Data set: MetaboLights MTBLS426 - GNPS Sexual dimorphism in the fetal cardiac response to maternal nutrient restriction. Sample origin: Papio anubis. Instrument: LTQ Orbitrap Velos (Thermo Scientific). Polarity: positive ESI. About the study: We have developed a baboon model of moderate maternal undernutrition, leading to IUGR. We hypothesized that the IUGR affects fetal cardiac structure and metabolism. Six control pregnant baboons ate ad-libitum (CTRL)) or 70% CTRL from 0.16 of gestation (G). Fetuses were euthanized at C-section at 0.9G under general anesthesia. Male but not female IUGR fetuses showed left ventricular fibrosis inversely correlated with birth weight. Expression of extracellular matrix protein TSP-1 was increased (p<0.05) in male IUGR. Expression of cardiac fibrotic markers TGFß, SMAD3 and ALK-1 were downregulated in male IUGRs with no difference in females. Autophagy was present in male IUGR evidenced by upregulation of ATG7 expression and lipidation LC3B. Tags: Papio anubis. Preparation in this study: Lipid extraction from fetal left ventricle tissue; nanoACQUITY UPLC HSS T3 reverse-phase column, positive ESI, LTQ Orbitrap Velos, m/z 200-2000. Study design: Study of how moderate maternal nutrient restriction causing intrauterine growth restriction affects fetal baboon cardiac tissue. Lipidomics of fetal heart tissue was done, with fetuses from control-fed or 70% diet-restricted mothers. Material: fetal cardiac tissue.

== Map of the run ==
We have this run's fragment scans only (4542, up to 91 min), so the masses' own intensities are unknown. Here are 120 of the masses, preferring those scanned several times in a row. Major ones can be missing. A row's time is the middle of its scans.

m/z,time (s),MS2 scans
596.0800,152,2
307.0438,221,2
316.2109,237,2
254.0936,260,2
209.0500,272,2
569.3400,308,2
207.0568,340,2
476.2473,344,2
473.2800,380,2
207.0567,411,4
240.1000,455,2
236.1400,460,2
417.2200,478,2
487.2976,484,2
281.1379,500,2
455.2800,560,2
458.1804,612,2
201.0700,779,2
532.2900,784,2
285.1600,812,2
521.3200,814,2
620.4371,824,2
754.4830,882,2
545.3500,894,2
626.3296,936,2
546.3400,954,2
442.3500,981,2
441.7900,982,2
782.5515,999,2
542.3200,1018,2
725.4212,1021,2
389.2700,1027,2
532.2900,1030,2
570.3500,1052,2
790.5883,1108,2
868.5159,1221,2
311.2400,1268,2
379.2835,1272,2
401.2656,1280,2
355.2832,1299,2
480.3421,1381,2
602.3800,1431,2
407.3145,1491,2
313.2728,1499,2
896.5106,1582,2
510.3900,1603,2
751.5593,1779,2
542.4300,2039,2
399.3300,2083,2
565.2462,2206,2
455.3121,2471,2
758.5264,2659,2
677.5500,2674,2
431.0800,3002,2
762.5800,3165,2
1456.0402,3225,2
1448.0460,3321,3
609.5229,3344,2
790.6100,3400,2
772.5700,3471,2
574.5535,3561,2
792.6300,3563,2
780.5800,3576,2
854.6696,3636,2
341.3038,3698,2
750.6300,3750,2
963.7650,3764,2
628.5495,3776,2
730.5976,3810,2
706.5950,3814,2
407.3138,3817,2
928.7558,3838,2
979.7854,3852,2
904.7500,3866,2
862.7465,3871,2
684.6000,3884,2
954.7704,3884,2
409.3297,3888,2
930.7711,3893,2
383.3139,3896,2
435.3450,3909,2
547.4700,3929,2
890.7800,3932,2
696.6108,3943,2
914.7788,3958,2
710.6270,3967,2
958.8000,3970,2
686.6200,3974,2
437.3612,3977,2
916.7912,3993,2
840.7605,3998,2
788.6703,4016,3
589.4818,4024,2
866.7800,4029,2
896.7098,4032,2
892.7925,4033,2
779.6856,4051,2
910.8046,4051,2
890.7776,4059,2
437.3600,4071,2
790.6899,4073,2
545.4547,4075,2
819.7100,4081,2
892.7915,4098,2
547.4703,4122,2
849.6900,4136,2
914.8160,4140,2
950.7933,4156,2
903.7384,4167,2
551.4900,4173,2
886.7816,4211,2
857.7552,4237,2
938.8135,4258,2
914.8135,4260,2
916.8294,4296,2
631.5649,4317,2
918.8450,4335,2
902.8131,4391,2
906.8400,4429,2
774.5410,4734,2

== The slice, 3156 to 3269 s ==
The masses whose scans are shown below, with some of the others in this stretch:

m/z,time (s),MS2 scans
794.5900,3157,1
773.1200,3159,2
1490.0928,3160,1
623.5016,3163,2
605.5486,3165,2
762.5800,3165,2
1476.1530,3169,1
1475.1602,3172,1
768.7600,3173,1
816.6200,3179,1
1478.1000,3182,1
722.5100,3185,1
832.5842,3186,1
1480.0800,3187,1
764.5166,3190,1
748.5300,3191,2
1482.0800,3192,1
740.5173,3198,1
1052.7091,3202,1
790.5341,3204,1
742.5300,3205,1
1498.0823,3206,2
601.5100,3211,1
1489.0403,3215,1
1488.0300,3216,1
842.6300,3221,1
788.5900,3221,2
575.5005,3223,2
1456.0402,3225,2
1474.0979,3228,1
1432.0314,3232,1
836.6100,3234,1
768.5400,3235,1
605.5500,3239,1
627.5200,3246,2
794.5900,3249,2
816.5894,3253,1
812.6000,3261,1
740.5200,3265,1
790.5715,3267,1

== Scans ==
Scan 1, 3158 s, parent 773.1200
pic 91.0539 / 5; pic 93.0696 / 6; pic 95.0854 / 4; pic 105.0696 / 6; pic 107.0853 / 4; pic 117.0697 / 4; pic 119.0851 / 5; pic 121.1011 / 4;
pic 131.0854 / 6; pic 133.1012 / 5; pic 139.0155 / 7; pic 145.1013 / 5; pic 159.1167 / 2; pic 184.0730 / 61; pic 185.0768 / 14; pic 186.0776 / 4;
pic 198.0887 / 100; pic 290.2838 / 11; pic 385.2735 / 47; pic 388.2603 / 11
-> Small ions: 131.0854 C10H11+, 105.0696 C8H9+, 93.0696 C7H9+.

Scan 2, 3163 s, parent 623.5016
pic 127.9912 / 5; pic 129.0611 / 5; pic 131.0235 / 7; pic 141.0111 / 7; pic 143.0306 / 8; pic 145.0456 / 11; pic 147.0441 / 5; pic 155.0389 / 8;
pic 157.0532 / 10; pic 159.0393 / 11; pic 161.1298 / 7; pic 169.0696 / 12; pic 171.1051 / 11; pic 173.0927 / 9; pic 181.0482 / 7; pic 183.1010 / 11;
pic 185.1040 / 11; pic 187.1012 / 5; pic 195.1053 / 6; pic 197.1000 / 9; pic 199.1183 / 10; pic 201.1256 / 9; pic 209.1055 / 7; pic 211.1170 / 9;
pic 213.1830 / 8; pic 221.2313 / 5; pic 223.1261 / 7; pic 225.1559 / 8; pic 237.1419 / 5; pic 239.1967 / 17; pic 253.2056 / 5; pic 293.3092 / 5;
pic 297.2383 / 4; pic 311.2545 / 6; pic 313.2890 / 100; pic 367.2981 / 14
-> C41H67O4+; most likely C41H68O5 as [M+H-H2O]+. No structure assigned. Class: Glycerolipids. A better scan would help confirm this.

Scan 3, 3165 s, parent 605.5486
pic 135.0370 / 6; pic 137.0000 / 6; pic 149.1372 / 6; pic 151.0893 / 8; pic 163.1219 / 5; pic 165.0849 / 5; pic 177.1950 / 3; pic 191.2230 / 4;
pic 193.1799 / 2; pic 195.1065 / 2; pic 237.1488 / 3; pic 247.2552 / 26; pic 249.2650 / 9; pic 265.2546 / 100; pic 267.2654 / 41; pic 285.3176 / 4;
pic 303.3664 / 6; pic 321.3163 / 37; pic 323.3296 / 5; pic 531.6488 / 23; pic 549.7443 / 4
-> Assigned product ions: 323.3296 C22H43O+, 321.3163 C22H41O+. Ion formula probably C39H73O4+.

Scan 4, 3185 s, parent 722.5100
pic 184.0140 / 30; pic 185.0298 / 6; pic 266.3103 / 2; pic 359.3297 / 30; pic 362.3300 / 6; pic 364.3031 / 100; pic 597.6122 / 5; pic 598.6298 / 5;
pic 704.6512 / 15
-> Ion formula C41H73NO7P+; adduct and structure open. A better scan would help confirm this.

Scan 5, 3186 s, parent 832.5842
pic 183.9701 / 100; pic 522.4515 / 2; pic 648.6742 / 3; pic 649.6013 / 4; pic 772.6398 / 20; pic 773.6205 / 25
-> Ion formula probably C48H83NO8P+. A better scan would help confirm this. Some main peaks are unassigned, so the spectrum may be mixed.

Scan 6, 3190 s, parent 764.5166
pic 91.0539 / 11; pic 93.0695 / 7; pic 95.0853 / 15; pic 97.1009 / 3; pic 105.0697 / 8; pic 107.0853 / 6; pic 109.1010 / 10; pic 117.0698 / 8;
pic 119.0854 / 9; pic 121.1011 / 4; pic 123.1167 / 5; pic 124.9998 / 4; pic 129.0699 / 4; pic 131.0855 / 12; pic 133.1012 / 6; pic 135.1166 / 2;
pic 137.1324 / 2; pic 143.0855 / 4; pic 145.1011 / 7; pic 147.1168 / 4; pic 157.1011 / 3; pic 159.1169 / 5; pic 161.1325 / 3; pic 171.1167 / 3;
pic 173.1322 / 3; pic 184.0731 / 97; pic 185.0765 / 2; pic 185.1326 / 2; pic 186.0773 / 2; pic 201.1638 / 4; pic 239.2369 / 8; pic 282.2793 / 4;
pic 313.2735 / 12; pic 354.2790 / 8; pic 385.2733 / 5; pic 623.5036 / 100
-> Ion formula C43H75NO8P+; adduct and structure open. Class: Glycerophospholipids.

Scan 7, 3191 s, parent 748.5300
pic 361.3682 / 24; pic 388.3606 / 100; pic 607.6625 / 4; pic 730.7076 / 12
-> Ion formula C43H75NO7P+; adduct and structure open. A better scan would help confirm this.

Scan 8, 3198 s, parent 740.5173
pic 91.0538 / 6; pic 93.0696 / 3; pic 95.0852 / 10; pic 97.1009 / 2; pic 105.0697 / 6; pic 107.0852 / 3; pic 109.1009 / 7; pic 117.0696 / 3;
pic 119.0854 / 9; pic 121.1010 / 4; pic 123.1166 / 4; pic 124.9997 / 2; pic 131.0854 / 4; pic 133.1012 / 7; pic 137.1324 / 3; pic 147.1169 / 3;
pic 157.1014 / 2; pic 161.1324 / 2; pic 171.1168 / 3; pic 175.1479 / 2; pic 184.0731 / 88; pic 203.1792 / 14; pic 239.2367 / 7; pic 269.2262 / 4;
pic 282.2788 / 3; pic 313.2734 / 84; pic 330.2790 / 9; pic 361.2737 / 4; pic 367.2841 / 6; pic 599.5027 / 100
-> Assigned product ions: 599.5027 C39H67O4+, 313.2734 C19H37O3+, 184.0731 C5H15NO4P+. Ion formula C41H75NO8P+; adduct and structure open.

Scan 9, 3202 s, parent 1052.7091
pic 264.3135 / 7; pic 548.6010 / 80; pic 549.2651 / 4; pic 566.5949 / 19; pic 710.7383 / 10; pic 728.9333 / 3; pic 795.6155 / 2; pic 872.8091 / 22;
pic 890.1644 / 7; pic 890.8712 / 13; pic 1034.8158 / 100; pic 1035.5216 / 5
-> Ion formula probably C54H102NO18+. A better scan would help confirm this. Some main peaks are unassigned, so the spectrum may be mixed.

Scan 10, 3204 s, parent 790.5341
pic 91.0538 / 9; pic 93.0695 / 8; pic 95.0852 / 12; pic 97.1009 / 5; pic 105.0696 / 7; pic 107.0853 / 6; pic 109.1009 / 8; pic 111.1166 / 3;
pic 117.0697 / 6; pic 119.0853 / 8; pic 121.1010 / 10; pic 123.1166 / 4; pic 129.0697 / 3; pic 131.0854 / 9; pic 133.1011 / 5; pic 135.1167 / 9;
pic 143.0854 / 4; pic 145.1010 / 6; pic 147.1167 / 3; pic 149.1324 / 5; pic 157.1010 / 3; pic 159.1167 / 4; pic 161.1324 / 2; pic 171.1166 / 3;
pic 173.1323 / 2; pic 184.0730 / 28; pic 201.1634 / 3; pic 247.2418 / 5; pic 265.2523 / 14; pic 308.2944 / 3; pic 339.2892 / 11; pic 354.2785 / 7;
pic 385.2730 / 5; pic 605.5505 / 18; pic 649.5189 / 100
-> Ion formula probably C45H77NO8P+. A better scan would help confirm this.

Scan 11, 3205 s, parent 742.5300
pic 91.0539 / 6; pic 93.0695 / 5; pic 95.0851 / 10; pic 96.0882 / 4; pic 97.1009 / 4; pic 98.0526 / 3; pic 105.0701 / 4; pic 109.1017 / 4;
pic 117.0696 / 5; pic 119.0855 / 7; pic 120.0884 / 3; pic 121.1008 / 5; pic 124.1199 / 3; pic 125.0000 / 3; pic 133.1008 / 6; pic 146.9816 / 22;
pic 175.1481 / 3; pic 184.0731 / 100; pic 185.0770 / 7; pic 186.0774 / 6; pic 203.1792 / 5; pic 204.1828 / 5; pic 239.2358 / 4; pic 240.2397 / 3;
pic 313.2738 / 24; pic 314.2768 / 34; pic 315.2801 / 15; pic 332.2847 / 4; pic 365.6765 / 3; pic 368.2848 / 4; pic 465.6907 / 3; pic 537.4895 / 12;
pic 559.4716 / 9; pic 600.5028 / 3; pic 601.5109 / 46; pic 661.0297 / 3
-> Neutral losses: C2H8NO4P to 601.5109. Small ions: 133.1008 C10H13+, 119.0855 C9H11+, 95.0851 C7H11+, 91.0539 C7H7+.

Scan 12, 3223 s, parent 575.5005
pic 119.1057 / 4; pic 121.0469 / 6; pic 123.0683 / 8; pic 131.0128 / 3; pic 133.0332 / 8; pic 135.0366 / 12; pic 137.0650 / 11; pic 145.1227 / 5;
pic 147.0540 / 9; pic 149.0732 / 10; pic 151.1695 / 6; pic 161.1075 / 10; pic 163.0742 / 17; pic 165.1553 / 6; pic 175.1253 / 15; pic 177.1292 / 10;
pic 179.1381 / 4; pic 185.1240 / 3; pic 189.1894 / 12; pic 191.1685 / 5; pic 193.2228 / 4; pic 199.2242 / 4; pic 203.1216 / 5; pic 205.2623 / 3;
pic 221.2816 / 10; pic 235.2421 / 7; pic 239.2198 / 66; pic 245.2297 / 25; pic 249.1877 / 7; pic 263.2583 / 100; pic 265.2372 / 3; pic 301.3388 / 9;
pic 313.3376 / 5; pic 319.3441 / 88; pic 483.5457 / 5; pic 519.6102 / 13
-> Ion formula C37H67O4+; adduct and structure open. A better scan would help confirm this. Some main peaks are unassigned, so the spectrum may be mixed.

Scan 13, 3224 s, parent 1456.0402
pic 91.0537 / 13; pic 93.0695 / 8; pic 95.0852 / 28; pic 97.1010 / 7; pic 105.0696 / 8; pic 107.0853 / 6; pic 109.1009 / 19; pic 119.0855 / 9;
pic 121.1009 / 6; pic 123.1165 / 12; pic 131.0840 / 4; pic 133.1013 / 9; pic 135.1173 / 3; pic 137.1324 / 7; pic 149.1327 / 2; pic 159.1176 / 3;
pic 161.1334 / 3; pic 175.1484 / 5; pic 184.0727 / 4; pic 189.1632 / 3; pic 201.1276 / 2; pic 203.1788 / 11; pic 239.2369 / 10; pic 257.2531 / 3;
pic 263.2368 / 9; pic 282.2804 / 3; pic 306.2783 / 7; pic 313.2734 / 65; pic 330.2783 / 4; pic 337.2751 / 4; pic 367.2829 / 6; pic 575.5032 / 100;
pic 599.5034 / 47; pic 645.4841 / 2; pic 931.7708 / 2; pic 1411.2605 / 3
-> Small ions: 133.1013 C10H13+, 123.1165 C9H15+, 109.1009 C8H13+, 95.0852 C7H11+, 91.0537 C7H7+.

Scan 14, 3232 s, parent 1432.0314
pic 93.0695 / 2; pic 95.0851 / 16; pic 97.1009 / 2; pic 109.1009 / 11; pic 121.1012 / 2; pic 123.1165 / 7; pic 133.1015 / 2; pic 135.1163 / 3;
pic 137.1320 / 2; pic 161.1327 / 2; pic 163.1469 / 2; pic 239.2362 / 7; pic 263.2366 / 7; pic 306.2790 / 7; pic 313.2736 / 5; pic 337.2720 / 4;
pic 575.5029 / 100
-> Small ions: 123.1165 C9H15+, 109.1009 C8H13+, 95.0851 C7H11+.

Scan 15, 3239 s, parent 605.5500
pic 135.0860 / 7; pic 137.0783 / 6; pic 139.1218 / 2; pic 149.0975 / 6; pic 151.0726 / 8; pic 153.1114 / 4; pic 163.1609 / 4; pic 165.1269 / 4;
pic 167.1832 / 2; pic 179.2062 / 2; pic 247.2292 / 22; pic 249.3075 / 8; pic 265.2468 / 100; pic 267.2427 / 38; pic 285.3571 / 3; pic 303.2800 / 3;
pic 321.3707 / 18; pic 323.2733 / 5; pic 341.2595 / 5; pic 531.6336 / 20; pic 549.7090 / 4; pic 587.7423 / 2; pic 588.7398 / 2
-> Ion formula probably C39H73O4+. Some main peaks are unassigned, so the spectrum may be mixed.

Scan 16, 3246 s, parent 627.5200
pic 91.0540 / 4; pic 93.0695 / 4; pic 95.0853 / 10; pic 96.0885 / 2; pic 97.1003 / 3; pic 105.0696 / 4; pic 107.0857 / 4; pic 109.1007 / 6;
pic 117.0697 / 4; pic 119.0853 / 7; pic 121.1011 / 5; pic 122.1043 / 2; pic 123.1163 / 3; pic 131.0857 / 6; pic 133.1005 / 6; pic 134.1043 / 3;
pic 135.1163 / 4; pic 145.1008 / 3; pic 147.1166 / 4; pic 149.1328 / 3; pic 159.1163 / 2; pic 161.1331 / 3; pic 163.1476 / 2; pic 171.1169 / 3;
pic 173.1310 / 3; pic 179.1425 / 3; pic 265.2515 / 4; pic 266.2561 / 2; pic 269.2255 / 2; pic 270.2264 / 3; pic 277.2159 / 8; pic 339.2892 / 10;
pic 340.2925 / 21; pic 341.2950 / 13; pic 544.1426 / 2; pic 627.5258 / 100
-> Small ions: 133.1005 C10H13+, 131.0857 C10H11+, 119.0853 C9H11+, 109.1007 C8H13+, 95.0853 C7H11+.

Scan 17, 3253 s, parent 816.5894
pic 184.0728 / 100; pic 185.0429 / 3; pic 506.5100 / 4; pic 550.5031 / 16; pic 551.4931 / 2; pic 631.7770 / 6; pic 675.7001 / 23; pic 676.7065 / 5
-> Level 3: PC O-40:8 | C48H82NO7P | [M+H]+.

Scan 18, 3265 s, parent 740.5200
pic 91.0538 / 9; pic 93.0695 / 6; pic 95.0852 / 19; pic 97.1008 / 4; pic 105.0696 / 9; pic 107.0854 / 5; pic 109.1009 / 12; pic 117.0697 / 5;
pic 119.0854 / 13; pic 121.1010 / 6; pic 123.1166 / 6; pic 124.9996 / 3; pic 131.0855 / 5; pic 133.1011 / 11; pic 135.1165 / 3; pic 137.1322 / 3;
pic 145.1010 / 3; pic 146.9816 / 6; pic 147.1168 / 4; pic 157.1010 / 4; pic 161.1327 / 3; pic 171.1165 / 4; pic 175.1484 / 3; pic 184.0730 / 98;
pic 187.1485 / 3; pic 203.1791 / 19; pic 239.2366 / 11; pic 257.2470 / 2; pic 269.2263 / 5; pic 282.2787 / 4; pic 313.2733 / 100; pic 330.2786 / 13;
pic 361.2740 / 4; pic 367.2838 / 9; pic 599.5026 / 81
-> Fragment formulas: 313.2733 C19H37O3+, 184.0730 C5H15NO4P+. Ion formula C41H75NO8P+; adduct and structure open. Class: Glycerophospholipids.

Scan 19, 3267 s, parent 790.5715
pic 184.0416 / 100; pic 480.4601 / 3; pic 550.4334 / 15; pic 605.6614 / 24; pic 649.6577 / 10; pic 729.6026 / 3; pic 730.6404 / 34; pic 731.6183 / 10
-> Ion formula probably C46H81NO7P+. Some main peaks are unassigned, so the spectrum may be mixed.

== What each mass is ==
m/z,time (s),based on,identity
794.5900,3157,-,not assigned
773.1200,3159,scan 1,not assigned
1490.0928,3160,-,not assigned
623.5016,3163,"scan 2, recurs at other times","probably C41H68O5 [M+H-H2O]+ (perhaps background, or a peak's tail)"
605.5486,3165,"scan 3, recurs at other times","tentatively C39H73O4+ (perhaps background, or a peak's tail)"
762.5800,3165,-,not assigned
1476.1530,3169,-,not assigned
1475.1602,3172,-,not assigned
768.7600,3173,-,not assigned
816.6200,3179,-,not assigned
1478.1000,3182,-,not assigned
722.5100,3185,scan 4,probably C41H73NO7P+
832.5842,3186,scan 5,tentatively C48H83NO8P+ (the spectrum may be mixed)
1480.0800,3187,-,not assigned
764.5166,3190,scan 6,C43H75NO8P+
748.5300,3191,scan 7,probably C43H75NO7P+
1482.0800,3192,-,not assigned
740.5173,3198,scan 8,C41H75NO8P+
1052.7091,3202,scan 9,tentatively C54H102NO18+ (the spectrum may be mixed)
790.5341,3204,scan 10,tentatively C45H77NO8P+
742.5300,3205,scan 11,not assigned
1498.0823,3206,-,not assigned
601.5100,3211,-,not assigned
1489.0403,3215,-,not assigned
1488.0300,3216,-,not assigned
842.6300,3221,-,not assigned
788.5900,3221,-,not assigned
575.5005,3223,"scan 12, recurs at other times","probably C37H67O4+ (the spectrum may be mixed) (perhaps background, or a peak's tail)"
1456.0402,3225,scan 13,not assigned
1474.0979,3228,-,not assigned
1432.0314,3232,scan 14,not assigned
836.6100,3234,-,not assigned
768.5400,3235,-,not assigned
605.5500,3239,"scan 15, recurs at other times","tentatively C39H73O4+ (the spectrum may be mixed) (perhaps background, or a peak's tail)"
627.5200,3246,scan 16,not assigned
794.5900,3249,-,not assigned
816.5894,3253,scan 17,"PC O-40:8, C48H82NO7P [M+H]+"
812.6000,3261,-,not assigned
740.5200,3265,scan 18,C41H75NO8P+
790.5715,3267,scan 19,tentatively C46H81NO7P+ (the spectrum may be mixed)